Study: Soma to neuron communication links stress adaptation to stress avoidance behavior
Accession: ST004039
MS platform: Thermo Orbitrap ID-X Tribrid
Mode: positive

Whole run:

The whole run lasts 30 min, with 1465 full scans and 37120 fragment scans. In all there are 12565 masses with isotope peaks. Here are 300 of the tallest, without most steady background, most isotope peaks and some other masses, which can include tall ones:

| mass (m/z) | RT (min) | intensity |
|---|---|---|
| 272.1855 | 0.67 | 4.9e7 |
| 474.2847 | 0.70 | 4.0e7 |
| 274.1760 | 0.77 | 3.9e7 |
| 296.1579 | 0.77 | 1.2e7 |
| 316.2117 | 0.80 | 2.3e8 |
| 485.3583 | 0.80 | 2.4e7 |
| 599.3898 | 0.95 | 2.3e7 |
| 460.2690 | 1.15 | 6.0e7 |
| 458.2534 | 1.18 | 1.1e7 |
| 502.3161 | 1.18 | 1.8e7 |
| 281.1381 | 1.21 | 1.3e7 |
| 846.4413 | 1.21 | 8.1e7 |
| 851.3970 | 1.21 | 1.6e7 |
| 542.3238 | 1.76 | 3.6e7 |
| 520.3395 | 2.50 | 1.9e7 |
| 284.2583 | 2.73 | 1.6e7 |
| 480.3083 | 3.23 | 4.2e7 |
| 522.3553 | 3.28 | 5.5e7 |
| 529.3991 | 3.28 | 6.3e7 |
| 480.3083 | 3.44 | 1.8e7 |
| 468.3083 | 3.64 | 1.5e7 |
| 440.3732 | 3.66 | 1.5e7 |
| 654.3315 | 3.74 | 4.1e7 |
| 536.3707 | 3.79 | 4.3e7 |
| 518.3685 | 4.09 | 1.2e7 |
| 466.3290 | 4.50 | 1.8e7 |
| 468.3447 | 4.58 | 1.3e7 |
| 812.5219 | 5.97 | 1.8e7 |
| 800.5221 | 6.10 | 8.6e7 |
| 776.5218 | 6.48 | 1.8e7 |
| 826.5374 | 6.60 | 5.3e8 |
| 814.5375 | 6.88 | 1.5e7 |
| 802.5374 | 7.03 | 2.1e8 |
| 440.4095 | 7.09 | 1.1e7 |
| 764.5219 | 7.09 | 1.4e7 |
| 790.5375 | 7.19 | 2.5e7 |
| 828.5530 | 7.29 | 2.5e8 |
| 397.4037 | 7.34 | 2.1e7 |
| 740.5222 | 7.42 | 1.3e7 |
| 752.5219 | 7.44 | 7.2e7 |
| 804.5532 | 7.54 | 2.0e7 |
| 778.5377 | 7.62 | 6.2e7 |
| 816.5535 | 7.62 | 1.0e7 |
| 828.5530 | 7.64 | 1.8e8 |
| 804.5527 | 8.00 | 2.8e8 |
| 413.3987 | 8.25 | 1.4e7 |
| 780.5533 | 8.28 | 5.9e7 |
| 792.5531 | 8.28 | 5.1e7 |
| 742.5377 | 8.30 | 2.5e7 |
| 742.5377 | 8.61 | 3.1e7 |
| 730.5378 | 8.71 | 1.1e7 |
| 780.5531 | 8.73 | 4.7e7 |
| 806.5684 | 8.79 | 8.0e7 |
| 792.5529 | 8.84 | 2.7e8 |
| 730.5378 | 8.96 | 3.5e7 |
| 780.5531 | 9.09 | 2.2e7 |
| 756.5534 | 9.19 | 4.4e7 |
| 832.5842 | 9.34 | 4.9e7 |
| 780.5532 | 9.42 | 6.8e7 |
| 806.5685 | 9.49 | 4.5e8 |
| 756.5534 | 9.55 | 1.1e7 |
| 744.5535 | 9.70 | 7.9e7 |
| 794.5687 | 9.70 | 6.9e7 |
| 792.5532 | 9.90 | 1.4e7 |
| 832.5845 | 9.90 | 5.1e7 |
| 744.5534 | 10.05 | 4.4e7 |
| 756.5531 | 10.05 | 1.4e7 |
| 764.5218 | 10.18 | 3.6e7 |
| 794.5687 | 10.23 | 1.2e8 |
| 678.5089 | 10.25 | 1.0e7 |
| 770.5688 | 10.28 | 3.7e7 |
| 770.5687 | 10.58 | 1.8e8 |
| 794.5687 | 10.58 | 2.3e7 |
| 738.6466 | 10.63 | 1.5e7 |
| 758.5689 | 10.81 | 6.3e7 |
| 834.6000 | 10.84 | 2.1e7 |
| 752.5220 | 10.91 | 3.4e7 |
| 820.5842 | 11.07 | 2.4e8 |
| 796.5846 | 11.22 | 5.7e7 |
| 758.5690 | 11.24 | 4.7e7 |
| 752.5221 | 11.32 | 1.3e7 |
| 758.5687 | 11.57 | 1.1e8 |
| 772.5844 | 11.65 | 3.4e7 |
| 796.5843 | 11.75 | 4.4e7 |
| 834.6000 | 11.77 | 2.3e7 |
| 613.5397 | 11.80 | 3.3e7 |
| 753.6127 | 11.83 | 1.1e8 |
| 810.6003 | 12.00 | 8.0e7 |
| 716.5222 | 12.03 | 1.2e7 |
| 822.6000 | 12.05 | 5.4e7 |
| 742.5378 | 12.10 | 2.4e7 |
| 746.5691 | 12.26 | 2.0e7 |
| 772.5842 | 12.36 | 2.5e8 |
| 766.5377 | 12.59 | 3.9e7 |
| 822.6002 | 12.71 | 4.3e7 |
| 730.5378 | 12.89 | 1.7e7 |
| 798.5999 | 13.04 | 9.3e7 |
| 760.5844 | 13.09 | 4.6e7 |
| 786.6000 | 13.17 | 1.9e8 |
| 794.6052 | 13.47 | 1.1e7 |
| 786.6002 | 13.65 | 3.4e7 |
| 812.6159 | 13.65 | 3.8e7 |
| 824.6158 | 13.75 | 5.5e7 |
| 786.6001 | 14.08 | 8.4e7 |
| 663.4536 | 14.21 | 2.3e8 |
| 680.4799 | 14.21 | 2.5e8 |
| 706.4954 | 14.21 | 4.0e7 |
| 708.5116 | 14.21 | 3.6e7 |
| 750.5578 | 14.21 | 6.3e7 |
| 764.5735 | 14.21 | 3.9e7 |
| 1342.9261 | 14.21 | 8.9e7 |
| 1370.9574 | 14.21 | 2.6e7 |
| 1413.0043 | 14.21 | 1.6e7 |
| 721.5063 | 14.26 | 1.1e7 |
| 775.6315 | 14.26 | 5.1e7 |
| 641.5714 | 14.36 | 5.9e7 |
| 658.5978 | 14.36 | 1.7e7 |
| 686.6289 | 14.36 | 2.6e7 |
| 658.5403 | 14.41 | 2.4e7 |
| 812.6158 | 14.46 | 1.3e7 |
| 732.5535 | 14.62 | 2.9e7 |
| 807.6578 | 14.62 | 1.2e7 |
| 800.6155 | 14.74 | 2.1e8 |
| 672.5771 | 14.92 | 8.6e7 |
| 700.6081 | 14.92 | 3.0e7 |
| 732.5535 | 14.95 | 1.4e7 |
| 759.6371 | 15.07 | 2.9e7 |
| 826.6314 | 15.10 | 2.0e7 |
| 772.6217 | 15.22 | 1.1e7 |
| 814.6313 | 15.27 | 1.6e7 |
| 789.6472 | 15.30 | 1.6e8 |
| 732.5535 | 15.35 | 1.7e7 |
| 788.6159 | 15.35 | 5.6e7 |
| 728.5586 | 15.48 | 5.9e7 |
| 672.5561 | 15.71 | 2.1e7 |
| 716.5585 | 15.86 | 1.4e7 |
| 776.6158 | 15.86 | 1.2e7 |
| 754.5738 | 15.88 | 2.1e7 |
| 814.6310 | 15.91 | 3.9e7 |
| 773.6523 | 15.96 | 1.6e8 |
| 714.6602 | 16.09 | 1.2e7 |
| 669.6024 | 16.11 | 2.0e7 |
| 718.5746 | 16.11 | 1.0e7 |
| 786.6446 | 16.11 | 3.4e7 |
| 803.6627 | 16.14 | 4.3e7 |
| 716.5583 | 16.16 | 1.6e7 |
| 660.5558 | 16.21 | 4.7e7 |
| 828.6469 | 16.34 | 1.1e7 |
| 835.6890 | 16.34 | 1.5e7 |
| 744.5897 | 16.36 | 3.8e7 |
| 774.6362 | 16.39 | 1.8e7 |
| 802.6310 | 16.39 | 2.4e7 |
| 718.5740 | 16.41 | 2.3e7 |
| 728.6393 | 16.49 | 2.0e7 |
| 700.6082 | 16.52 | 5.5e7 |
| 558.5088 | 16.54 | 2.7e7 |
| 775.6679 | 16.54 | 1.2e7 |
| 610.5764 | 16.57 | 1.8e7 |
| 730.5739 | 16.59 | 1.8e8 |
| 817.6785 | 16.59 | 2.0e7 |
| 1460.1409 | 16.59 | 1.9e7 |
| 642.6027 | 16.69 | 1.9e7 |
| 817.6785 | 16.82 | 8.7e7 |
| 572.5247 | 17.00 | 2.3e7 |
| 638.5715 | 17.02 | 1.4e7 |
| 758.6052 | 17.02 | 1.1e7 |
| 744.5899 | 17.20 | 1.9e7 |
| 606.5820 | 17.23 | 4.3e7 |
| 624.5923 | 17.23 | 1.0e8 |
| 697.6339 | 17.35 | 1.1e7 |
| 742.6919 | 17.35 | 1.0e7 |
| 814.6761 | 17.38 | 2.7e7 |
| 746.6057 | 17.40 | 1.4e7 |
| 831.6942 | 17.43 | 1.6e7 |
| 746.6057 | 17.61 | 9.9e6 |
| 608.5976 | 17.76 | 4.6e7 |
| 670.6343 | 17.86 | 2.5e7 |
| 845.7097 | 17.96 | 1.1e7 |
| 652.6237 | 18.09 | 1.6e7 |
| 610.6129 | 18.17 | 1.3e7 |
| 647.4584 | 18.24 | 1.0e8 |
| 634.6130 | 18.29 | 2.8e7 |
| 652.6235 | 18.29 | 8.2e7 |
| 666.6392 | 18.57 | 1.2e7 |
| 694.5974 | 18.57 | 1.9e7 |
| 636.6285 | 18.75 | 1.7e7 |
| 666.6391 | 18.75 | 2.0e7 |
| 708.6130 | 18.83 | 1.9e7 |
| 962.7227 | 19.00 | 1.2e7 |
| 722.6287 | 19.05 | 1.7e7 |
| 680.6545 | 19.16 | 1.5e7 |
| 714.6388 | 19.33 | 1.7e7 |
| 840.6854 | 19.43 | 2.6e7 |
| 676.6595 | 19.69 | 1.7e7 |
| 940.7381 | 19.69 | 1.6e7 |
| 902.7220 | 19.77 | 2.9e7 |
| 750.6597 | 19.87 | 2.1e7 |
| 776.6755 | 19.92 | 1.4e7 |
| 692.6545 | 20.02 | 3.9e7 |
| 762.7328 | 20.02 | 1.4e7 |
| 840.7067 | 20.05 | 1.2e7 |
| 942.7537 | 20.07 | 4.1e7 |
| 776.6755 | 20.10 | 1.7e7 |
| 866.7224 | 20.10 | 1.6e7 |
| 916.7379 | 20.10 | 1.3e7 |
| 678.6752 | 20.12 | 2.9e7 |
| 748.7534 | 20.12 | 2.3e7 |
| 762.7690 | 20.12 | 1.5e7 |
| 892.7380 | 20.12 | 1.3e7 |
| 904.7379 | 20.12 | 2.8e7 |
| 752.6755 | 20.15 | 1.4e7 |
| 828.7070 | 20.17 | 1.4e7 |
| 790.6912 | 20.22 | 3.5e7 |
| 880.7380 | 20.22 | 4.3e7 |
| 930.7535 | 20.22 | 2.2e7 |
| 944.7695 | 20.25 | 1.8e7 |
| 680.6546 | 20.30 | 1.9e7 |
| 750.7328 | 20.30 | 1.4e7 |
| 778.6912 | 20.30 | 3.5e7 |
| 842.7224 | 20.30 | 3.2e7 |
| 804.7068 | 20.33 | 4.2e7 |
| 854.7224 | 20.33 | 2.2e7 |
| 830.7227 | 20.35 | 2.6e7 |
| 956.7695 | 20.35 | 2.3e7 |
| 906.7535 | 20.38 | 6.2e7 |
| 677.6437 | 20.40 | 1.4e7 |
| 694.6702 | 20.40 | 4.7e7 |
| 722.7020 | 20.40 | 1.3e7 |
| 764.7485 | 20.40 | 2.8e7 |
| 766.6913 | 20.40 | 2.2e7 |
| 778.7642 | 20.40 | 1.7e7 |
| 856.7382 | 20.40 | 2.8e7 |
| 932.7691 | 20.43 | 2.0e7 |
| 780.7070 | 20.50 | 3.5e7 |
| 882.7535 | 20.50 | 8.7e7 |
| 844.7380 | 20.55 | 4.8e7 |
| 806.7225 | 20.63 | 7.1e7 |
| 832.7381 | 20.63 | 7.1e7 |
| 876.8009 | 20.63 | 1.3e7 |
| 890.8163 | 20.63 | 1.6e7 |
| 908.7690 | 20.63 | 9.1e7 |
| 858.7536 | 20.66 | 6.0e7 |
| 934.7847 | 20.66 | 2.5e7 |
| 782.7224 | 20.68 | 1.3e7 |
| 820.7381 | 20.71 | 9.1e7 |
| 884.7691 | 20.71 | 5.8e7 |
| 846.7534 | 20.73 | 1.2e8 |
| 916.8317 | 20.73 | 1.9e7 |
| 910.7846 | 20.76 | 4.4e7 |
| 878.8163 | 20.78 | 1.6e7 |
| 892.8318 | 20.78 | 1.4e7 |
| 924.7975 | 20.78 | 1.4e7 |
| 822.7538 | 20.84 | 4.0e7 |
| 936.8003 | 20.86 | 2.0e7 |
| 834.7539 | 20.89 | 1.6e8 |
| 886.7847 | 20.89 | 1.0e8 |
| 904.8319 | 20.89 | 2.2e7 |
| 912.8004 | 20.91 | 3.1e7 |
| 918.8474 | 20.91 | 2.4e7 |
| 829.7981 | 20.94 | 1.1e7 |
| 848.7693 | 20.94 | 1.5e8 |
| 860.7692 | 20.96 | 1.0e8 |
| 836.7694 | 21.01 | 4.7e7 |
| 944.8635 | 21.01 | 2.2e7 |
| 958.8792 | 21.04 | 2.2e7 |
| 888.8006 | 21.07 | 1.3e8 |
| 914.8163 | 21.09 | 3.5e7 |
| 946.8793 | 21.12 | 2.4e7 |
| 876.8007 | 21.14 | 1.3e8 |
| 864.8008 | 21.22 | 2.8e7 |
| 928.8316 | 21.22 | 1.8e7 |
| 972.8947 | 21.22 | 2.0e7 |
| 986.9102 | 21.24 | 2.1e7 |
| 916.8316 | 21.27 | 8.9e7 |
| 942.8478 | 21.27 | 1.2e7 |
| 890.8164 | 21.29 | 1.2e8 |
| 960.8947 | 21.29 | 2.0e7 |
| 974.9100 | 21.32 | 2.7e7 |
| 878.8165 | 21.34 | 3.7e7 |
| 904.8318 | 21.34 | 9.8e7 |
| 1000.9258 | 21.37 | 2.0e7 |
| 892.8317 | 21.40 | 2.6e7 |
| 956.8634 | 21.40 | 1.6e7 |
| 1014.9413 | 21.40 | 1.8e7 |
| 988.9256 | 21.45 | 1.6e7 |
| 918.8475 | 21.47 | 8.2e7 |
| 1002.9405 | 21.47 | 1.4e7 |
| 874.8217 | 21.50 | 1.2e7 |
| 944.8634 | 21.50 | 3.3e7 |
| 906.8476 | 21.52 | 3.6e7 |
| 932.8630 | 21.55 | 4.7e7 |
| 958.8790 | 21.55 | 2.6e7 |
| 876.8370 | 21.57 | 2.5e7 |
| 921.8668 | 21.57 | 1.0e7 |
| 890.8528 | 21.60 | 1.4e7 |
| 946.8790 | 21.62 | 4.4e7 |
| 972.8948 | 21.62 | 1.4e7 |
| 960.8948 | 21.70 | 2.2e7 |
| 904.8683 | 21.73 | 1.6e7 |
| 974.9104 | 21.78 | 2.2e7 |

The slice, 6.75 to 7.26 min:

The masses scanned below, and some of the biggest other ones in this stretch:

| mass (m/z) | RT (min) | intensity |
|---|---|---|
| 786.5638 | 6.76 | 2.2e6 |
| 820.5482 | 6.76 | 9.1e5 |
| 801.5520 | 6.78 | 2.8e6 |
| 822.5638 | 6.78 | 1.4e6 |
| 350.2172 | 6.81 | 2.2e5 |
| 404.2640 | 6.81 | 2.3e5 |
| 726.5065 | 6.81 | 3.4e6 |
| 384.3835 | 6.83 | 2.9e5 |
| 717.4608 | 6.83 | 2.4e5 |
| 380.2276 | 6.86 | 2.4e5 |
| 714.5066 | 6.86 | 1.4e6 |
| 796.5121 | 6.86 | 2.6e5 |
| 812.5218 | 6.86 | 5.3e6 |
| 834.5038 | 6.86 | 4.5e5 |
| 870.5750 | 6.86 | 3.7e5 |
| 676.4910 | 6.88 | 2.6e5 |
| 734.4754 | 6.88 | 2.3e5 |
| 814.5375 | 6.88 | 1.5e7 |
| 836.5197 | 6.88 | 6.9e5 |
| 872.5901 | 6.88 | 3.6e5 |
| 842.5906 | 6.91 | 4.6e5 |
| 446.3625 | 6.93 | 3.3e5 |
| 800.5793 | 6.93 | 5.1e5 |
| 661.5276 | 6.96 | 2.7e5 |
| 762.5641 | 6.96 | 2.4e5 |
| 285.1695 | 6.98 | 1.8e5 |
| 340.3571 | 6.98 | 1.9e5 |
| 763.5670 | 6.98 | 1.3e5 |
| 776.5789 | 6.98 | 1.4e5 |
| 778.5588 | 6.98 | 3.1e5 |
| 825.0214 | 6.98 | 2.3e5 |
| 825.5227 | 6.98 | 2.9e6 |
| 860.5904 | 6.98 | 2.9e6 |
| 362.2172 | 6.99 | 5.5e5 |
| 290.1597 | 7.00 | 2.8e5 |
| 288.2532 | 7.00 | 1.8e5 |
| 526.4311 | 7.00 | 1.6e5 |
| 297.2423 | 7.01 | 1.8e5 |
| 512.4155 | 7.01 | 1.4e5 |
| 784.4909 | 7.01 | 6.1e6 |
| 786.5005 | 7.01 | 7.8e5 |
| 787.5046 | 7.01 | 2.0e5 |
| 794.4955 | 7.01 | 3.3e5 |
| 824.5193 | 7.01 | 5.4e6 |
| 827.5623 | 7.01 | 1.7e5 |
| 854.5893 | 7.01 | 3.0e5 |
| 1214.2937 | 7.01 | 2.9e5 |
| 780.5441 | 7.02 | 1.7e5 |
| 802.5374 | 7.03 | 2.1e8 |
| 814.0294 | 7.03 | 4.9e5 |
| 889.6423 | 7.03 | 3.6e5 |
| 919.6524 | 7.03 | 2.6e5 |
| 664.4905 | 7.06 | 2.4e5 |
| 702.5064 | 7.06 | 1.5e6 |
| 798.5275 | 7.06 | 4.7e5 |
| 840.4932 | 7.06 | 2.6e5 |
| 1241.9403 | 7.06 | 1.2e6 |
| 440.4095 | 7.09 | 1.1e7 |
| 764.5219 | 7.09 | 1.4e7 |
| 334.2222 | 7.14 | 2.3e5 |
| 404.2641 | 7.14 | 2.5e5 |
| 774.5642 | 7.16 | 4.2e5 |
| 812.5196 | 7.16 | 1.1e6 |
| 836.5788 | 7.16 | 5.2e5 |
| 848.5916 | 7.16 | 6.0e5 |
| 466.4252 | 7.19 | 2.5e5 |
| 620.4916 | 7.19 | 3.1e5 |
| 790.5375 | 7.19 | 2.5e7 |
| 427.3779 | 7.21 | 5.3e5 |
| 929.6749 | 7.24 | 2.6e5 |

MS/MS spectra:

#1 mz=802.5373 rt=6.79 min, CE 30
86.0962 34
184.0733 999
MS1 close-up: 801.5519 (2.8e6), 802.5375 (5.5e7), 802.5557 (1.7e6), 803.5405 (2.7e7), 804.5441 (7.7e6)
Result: phosphatidylcholine; PC 38:8; C46H76NO8P; [M+H]+.
Peaks: 184.0733: C5H15NO4P+

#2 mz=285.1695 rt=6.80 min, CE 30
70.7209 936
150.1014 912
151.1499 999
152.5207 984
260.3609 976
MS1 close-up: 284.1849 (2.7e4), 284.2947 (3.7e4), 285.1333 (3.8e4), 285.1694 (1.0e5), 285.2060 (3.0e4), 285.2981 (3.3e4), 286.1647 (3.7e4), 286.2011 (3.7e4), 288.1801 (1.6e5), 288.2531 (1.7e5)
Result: Best ion formula, uncertain: C15H25O5+. Another ion of the same compound would help confirm this. Much of the strong signal is not assigned to this ion. The spectrum may be mixed.

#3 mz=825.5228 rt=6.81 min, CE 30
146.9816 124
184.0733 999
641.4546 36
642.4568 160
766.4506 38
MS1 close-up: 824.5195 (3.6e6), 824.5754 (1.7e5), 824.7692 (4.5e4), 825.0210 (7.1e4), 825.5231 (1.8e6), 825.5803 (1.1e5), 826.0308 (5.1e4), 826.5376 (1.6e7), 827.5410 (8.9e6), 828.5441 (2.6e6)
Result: Best ion formula, uncertain: C46H76NNaO8P+. Likely class: Glycerophospholipids. The selected precursor is its M+1 isotope peak.

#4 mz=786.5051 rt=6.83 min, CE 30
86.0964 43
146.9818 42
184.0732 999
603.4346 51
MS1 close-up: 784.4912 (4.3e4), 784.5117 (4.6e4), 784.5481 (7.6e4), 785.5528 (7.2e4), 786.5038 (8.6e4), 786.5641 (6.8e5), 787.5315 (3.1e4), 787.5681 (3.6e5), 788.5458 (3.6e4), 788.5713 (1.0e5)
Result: Best ion formula, uncertain: C43H74NNaO8P+. Likely class: Glycerophospholipids. The spectrum may be mixed.
Peaks: 86.0964: C5H12N+ | 146.9818: C2H5NaO4P+ | 603.4346: C31H65NaO7P+

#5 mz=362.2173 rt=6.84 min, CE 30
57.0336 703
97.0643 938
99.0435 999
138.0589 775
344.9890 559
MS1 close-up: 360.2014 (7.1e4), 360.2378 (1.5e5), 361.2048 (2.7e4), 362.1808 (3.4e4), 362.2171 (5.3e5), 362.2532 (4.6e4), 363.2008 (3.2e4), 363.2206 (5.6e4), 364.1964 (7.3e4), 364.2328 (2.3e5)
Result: Best ion formula, uncertain: C17H32NO7+.
Peaks: 57.0336: C3H5O+ | 97.0643: C6H9O+ | 99.0435: C5H7O2+
Structure candidates for C17H28O7 [M+NH4]+, most likely first: [6-oxo-6-(2-prop-2-enoyloxyethoxy)hexyl] 6-hydroxyhexanoate, C=CC(=O)OCCOC(=O)CCCCCOC(=O)CCCCCO 0.40 | not listed 0.60

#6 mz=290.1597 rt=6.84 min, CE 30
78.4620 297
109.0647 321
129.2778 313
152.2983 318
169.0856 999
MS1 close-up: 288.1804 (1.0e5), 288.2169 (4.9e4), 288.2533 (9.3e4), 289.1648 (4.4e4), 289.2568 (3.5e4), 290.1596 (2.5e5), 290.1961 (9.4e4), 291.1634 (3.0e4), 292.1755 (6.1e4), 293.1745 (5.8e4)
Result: Ion formula C13H24NO6+; adduct and structure open. This scan alone may not settle the call.
Peaks: 109.0647: C7H9O+ | 169.0856: C9H13O3+

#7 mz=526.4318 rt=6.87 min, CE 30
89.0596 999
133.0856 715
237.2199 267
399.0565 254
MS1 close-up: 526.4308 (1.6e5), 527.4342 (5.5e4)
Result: C27H60NO8+; most likely C27H56O8 as [M+NH4]+. No structure assigned. This scan alone may not settle the call.
Peaks: 237.2199: C16H29O+
Structure candidates for C27H56O8 [M+NH4]+, most likely first: CCCCCCCCCCCCCOCCOCCOCCOCCOCCOCCOCCO 0.21 | CCCCCCCCCCCC(C)OCCOCCOCCOCCOCCOCCOCCO (in silico) 0.05 | not listed 0.74

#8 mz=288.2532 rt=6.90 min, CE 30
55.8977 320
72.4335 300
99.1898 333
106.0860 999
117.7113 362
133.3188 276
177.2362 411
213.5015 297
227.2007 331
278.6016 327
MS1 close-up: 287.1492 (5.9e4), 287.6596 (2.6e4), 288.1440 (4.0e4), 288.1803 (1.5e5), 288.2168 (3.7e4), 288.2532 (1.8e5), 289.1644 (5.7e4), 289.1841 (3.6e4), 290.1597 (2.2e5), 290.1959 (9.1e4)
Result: [M+H]+ of C16H33NO3; a weak lead is Lauryl diethanolamide, CCCCCCCCCCCC(=O)N(CCO)CCO or something close to it. Much of the strong signal is not assigned to this ion. The spectrum may be mixed.

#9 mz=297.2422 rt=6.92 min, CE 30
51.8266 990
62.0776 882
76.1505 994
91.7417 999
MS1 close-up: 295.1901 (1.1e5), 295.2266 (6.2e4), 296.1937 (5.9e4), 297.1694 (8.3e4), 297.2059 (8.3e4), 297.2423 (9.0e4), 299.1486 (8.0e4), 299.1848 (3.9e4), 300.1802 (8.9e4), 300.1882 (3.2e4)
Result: Ion formula C18H33O3+; adduct and structure open. This scan alone may not settle the call. Much of the strong signal is not assigned to this ion. The spectrum may be mixed.

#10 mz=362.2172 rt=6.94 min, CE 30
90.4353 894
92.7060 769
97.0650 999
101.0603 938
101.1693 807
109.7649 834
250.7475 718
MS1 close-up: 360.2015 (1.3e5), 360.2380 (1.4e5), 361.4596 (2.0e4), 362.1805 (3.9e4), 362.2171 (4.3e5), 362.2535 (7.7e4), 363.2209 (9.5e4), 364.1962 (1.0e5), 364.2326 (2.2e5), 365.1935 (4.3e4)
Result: Best ion formula, uncertain: C17H32NO7+. Much of the strong signal is not assigned to this ion.

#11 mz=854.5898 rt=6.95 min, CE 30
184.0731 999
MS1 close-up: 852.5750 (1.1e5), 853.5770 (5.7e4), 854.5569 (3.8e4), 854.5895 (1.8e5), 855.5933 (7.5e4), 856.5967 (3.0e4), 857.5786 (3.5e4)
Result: Likely the lipid PS 41:4 (C47H84NO10P, [M+H]+).
Peaks: 184.0731: C5H15NO4P+

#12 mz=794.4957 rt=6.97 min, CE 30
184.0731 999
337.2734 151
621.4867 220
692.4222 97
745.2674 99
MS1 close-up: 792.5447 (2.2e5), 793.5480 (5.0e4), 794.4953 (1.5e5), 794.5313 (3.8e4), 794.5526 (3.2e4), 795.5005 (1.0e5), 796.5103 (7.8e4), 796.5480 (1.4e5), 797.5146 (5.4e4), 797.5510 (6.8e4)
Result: Tentatively the lipid PS 37:6 (C43H72NO10P, [M+H]+). This scan alone may not settle the call.
Peaks: 184.0731: C5H15NO4P+ | 337.2734: C21H37O3+ | 621.4867: C41H65O4+

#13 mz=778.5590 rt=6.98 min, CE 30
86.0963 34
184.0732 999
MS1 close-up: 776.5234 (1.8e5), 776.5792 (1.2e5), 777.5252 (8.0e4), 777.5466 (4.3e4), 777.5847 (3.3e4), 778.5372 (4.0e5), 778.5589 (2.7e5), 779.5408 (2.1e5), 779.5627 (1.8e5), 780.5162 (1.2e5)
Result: Tentatively the lipid PC 33:1;O2 (C41H80NO10P, [M+H]+). The spectrum may be mixed.
Peaks: 184.0732: C5H15NO4P+

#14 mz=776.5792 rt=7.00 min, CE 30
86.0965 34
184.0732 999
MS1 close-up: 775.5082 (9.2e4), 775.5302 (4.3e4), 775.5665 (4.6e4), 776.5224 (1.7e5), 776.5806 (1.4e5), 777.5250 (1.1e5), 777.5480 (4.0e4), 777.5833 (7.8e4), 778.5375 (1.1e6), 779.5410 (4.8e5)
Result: C42H83NO9P+; most likely C42H82NO9P as [M+H]+. No structure assigned. Likely class: Glycerophospholipids. The spectrum may be mixed.
Peaks: 184.0732: C5H15NO4P+

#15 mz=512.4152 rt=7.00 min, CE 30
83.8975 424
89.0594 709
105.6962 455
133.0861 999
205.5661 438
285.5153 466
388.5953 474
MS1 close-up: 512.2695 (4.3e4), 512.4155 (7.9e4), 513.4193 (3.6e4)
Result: C26H58NO8+; most likely C26H54O8 as [M+NH4]+. No structure assigned. Much of the strong signal is not assigned to this ion.

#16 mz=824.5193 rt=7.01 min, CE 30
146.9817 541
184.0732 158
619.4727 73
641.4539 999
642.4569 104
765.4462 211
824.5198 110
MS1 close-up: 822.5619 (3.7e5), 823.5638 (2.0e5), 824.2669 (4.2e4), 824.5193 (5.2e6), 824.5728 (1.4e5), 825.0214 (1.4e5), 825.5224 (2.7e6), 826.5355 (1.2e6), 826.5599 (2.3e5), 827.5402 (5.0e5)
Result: This mass peaks at the same time as that of scan 1, and the two masses fit one molecule, C46H76NO8P, as [M+H]+ there and [M+Na]+ here. So this ion is probably C46H76NNaO8P+.
Peaks: 146.9817: C2H5NaO4P+ | 765.4462: C43H67NaO8P+ | 824.5198: precursor

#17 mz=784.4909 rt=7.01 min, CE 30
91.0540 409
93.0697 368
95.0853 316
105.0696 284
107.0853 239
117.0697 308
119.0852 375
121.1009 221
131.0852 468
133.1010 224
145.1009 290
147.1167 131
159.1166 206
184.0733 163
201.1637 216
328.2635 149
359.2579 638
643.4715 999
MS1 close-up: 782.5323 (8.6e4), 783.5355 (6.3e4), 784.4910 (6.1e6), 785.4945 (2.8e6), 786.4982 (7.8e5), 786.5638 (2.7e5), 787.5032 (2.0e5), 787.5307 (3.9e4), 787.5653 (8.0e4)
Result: Ion formula C45H71NO8P+; adduct and structure open. Likely class: Glycerophospholipids.
Peaks: 91.0540: C7H7+ | 93.0697: C7H9+ | 95.0853: C7H11+ | 105.0696: C8H9+ | 107.0853: C8H11+ | 117.0697: C9H9+ | 119.0852: C9H11+ | 121.1009: C9H13+ | 131.0852: C10H11+ | 133.1010: C10H13+ | 145.1009: C11H13+ | 147.1167: C11H15+ | 159.1166: C12H15+ | 184.0733: C5H15NO4P+ | 201.1637: C15H21+ | 328.2635: C22H34NO+ | 359.2579: C23H35O3+ | 643.4715: C43H63O4+

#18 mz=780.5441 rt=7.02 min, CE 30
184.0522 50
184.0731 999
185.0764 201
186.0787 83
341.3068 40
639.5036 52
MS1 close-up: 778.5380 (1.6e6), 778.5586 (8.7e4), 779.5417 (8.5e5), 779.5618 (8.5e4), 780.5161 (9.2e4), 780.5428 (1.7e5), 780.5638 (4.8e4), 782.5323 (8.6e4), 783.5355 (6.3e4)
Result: Best ion formula, uncertain: C44H77NO8P+.

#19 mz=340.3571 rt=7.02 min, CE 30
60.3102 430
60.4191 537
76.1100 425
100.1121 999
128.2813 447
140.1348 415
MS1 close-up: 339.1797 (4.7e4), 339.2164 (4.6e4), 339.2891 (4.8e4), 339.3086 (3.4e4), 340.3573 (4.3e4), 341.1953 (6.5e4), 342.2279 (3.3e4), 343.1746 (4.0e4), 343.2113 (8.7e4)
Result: Best ion formula, uncertain: C22H46NO+. Much of the strong signal is not assigned to this ion.

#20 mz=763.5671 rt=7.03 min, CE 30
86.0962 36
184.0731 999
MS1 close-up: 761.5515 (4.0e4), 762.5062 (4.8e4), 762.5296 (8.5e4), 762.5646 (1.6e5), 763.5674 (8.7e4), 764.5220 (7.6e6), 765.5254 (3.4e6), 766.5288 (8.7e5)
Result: Tentatively the lipid PC 33:1;O (C41H80NO9P, [M+H]+). The selected precursor is its M+1 isotope peak.

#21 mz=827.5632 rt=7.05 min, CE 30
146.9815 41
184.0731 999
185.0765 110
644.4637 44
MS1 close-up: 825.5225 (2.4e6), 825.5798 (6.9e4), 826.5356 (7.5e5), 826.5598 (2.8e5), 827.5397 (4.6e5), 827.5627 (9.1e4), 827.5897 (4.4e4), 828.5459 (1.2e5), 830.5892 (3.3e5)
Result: Best ion formula, uncertain: C45H81NO10P+. Likely class: Glycerophospholipids. The selected precursor is its M+1 isotope peak. The spectrum may be mixed.

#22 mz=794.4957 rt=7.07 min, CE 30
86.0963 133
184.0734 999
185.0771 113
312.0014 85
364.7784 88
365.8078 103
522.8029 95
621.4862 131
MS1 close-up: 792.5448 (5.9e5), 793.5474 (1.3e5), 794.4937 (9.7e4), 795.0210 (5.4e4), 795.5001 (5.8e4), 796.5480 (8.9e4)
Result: Tentatively the lipid PS 37:6 (C43H72NO10P, [M+H]+).
Peaks: 86.0963: C5H12N+ | 184.0734: C5H15NO4P+ | 621.4862: C41H65O4+

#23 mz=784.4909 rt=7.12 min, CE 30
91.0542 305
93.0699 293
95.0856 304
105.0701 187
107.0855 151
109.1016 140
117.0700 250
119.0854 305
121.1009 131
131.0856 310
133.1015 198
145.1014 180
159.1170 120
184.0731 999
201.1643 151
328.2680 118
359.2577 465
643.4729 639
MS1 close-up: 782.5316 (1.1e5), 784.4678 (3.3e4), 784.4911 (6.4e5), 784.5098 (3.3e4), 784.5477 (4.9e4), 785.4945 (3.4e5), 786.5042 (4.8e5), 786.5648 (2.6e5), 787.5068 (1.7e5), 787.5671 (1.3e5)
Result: Ion formula C45H71NO8P+; adduct and structure open. Likely class: Glycerophospholipids.
Peaks: 91.0542: C7H7+ | 93.0699: C7H9+ | 95.0856: C7H11+ | 105.0701: C8H9+ | 107.0855: C8H11+ | 109.1016: C8H13+ | 117.0700: C9H9+ | 119.0854: C9H11+ | 121.1009: C9H13+ | 131.0856: C10H11+ | 133.1015: C10H13+ | 145.1014: C11H13+ | 159.1170: C12H15+ | 184.0731: C5H15NO4P+ | 201.1643: C15H21+ | 359.2577: C23H35O3+ | 643.4729: C39H66NO4P+•

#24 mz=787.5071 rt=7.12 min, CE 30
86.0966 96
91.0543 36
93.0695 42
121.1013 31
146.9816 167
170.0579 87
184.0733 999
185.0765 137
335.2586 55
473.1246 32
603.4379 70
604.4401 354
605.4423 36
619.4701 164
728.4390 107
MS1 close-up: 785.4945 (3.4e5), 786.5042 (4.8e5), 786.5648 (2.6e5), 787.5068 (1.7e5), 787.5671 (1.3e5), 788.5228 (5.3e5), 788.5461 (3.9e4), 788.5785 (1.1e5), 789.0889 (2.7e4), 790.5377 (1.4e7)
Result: Best ion formula, uncertain: C43H74NNaO8P+. The selected precursor is its M+1 isotope peak.

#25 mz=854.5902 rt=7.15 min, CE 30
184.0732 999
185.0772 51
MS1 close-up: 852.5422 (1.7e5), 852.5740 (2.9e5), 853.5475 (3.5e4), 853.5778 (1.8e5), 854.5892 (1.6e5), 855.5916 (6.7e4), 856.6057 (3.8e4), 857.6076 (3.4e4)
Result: Tentatively the lipid PS 41:4 (C47H84NO10P, [M+H]+). This scan alone may not settle the call.
Peaks: 184.0732: C5H15NO4P+

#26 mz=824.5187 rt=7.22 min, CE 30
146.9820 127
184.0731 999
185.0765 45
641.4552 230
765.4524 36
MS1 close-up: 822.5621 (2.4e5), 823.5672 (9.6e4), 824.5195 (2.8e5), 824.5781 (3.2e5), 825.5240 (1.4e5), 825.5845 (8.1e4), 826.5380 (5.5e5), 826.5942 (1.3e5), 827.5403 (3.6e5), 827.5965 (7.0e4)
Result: This mass peaks at the same time as that of scan 1, and the two masses fit one molecule, C46H76NO8P, as [M+H]+ there and [M+Na]+ here. That would make the ion C46H76NNaO8P+.
Peaks: 146.9820: C2H5NaO4P+ | 641.4552: C43H61O4+

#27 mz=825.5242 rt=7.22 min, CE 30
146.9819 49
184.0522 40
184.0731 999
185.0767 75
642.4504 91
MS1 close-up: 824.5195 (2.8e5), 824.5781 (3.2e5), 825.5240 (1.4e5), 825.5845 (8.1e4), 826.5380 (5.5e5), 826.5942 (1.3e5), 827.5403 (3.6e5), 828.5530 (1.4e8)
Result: Best ion formula, uncertain: C46H76NNaO8P+. Likely class: Glycerophospholipids. The selected precursor is its M+1 isotope peak.

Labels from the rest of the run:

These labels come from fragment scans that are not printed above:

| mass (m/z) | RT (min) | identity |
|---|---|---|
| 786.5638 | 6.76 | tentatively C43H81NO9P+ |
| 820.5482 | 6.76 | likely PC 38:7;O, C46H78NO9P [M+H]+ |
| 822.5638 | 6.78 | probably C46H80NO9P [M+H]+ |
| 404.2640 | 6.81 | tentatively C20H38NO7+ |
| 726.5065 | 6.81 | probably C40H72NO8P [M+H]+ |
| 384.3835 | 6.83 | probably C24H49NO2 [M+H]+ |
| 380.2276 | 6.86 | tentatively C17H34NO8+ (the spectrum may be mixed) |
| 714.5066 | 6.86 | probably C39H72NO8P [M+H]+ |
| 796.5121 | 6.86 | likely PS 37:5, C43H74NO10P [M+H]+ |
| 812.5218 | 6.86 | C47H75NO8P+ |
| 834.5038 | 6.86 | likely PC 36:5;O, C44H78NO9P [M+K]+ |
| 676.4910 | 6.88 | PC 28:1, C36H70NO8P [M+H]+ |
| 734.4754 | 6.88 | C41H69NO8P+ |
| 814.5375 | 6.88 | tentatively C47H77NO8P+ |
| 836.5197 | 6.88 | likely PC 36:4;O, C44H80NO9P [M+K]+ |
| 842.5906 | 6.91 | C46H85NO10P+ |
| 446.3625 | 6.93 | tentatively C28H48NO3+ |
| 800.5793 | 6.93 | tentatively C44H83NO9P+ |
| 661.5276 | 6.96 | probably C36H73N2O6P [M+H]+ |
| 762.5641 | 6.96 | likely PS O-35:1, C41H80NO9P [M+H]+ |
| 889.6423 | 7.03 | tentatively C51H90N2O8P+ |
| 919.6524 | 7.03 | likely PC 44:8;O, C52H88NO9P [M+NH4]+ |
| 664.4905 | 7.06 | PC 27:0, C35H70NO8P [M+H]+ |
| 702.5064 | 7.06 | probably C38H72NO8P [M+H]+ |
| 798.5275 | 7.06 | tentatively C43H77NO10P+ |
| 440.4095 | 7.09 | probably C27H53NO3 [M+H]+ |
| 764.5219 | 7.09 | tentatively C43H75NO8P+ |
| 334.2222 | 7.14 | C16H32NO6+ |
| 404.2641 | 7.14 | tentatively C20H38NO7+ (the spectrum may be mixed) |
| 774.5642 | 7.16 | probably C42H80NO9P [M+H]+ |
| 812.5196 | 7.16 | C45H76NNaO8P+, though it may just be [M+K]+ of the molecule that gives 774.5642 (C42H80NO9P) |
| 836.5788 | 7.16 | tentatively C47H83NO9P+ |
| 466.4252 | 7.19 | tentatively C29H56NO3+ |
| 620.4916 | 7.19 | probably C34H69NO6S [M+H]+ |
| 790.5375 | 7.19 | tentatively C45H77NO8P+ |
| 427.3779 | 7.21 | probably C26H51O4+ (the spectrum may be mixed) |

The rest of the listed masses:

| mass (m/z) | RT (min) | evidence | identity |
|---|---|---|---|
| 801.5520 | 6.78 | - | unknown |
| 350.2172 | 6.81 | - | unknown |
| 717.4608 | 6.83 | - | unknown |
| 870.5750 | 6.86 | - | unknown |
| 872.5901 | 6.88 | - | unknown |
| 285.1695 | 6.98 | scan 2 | tentatively C15H25O5+ (the spectrum may be mixed) |
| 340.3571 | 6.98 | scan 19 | tentatively C22H46NO+ (the spectrum may be mixed) |
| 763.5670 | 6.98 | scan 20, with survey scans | probably an isotope peak of 762.5641 |
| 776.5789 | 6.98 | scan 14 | probably C42H82NO9P [M+H]+ (the spectrum may be mixed) |
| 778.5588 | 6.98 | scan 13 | tentatively PC 33:1;O2, C41H80NO10P [M+H]+ (the spectrum may be mixed) |
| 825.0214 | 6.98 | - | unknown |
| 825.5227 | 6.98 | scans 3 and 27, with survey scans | probably an isotope peak of 824.5193 |
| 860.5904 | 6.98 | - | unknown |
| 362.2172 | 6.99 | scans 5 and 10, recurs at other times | tentatively C17H32NO7+ (perhaps background, or a peak's tail) |
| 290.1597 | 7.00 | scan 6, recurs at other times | probably C13H24NO6+ (perhaps background, or a peak's tail) |
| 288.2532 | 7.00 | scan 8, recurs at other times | tentatively Lauryl diethanolamide or an isomer, C16H33NO3 [M+H]+ (the spectrum may be mixed), usually a lab contaminant (perhaps background, or a peak's tail) |
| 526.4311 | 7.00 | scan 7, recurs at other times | probably C27H56O8 [M+NH4]+ (perhaps background, or a peak's tail) |
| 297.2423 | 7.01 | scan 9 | probably C18H33O3+ (the spectrum may be mixed) |
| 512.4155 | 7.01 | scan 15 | probably C26H54O8 [M+NH4]+ (the spectrum may be mixed) |
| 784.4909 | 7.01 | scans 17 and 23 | C45H71NO8P+ |
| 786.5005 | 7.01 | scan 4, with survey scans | probably an isotope peak of 784.4909, and not the ion that its scan alone suggests |
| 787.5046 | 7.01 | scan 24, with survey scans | probably an isotope peak of 784.4909 |
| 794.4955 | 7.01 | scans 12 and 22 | tentatively PS 37:6, C43H72NO10P [M+H]+ |
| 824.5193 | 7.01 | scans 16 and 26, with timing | probably [M+Na]+ of the molecule that gives 802.5374 (PC 38:8) |
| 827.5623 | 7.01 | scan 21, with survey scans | probably an isotope peak of 826.5599 |
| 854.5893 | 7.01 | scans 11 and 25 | likely PS 41:4, C47H84NO10P [M+H]+ |
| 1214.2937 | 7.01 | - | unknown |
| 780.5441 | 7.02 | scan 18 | perhaps an isotope peak of C44H77NO8P+ |
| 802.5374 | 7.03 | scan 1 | PC 38:8, C46H76NO8P [M+H]+ |
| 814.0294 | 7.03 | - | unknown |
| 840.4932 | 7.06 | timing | probably [M+K]+ of the molecule that gives 802.5374 (PC 38:8) |
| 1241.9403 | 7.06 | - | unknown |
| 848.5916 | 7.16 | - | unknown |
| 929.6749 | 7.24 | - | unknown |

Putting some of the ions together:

- At 7.03 min, 3 masses probably come from one molecule, PC 38:8 (C46H76NO8P): 802.5374 [M+H]+, 824.5193 [M+Na]+ and 840.4932 [M+K]+.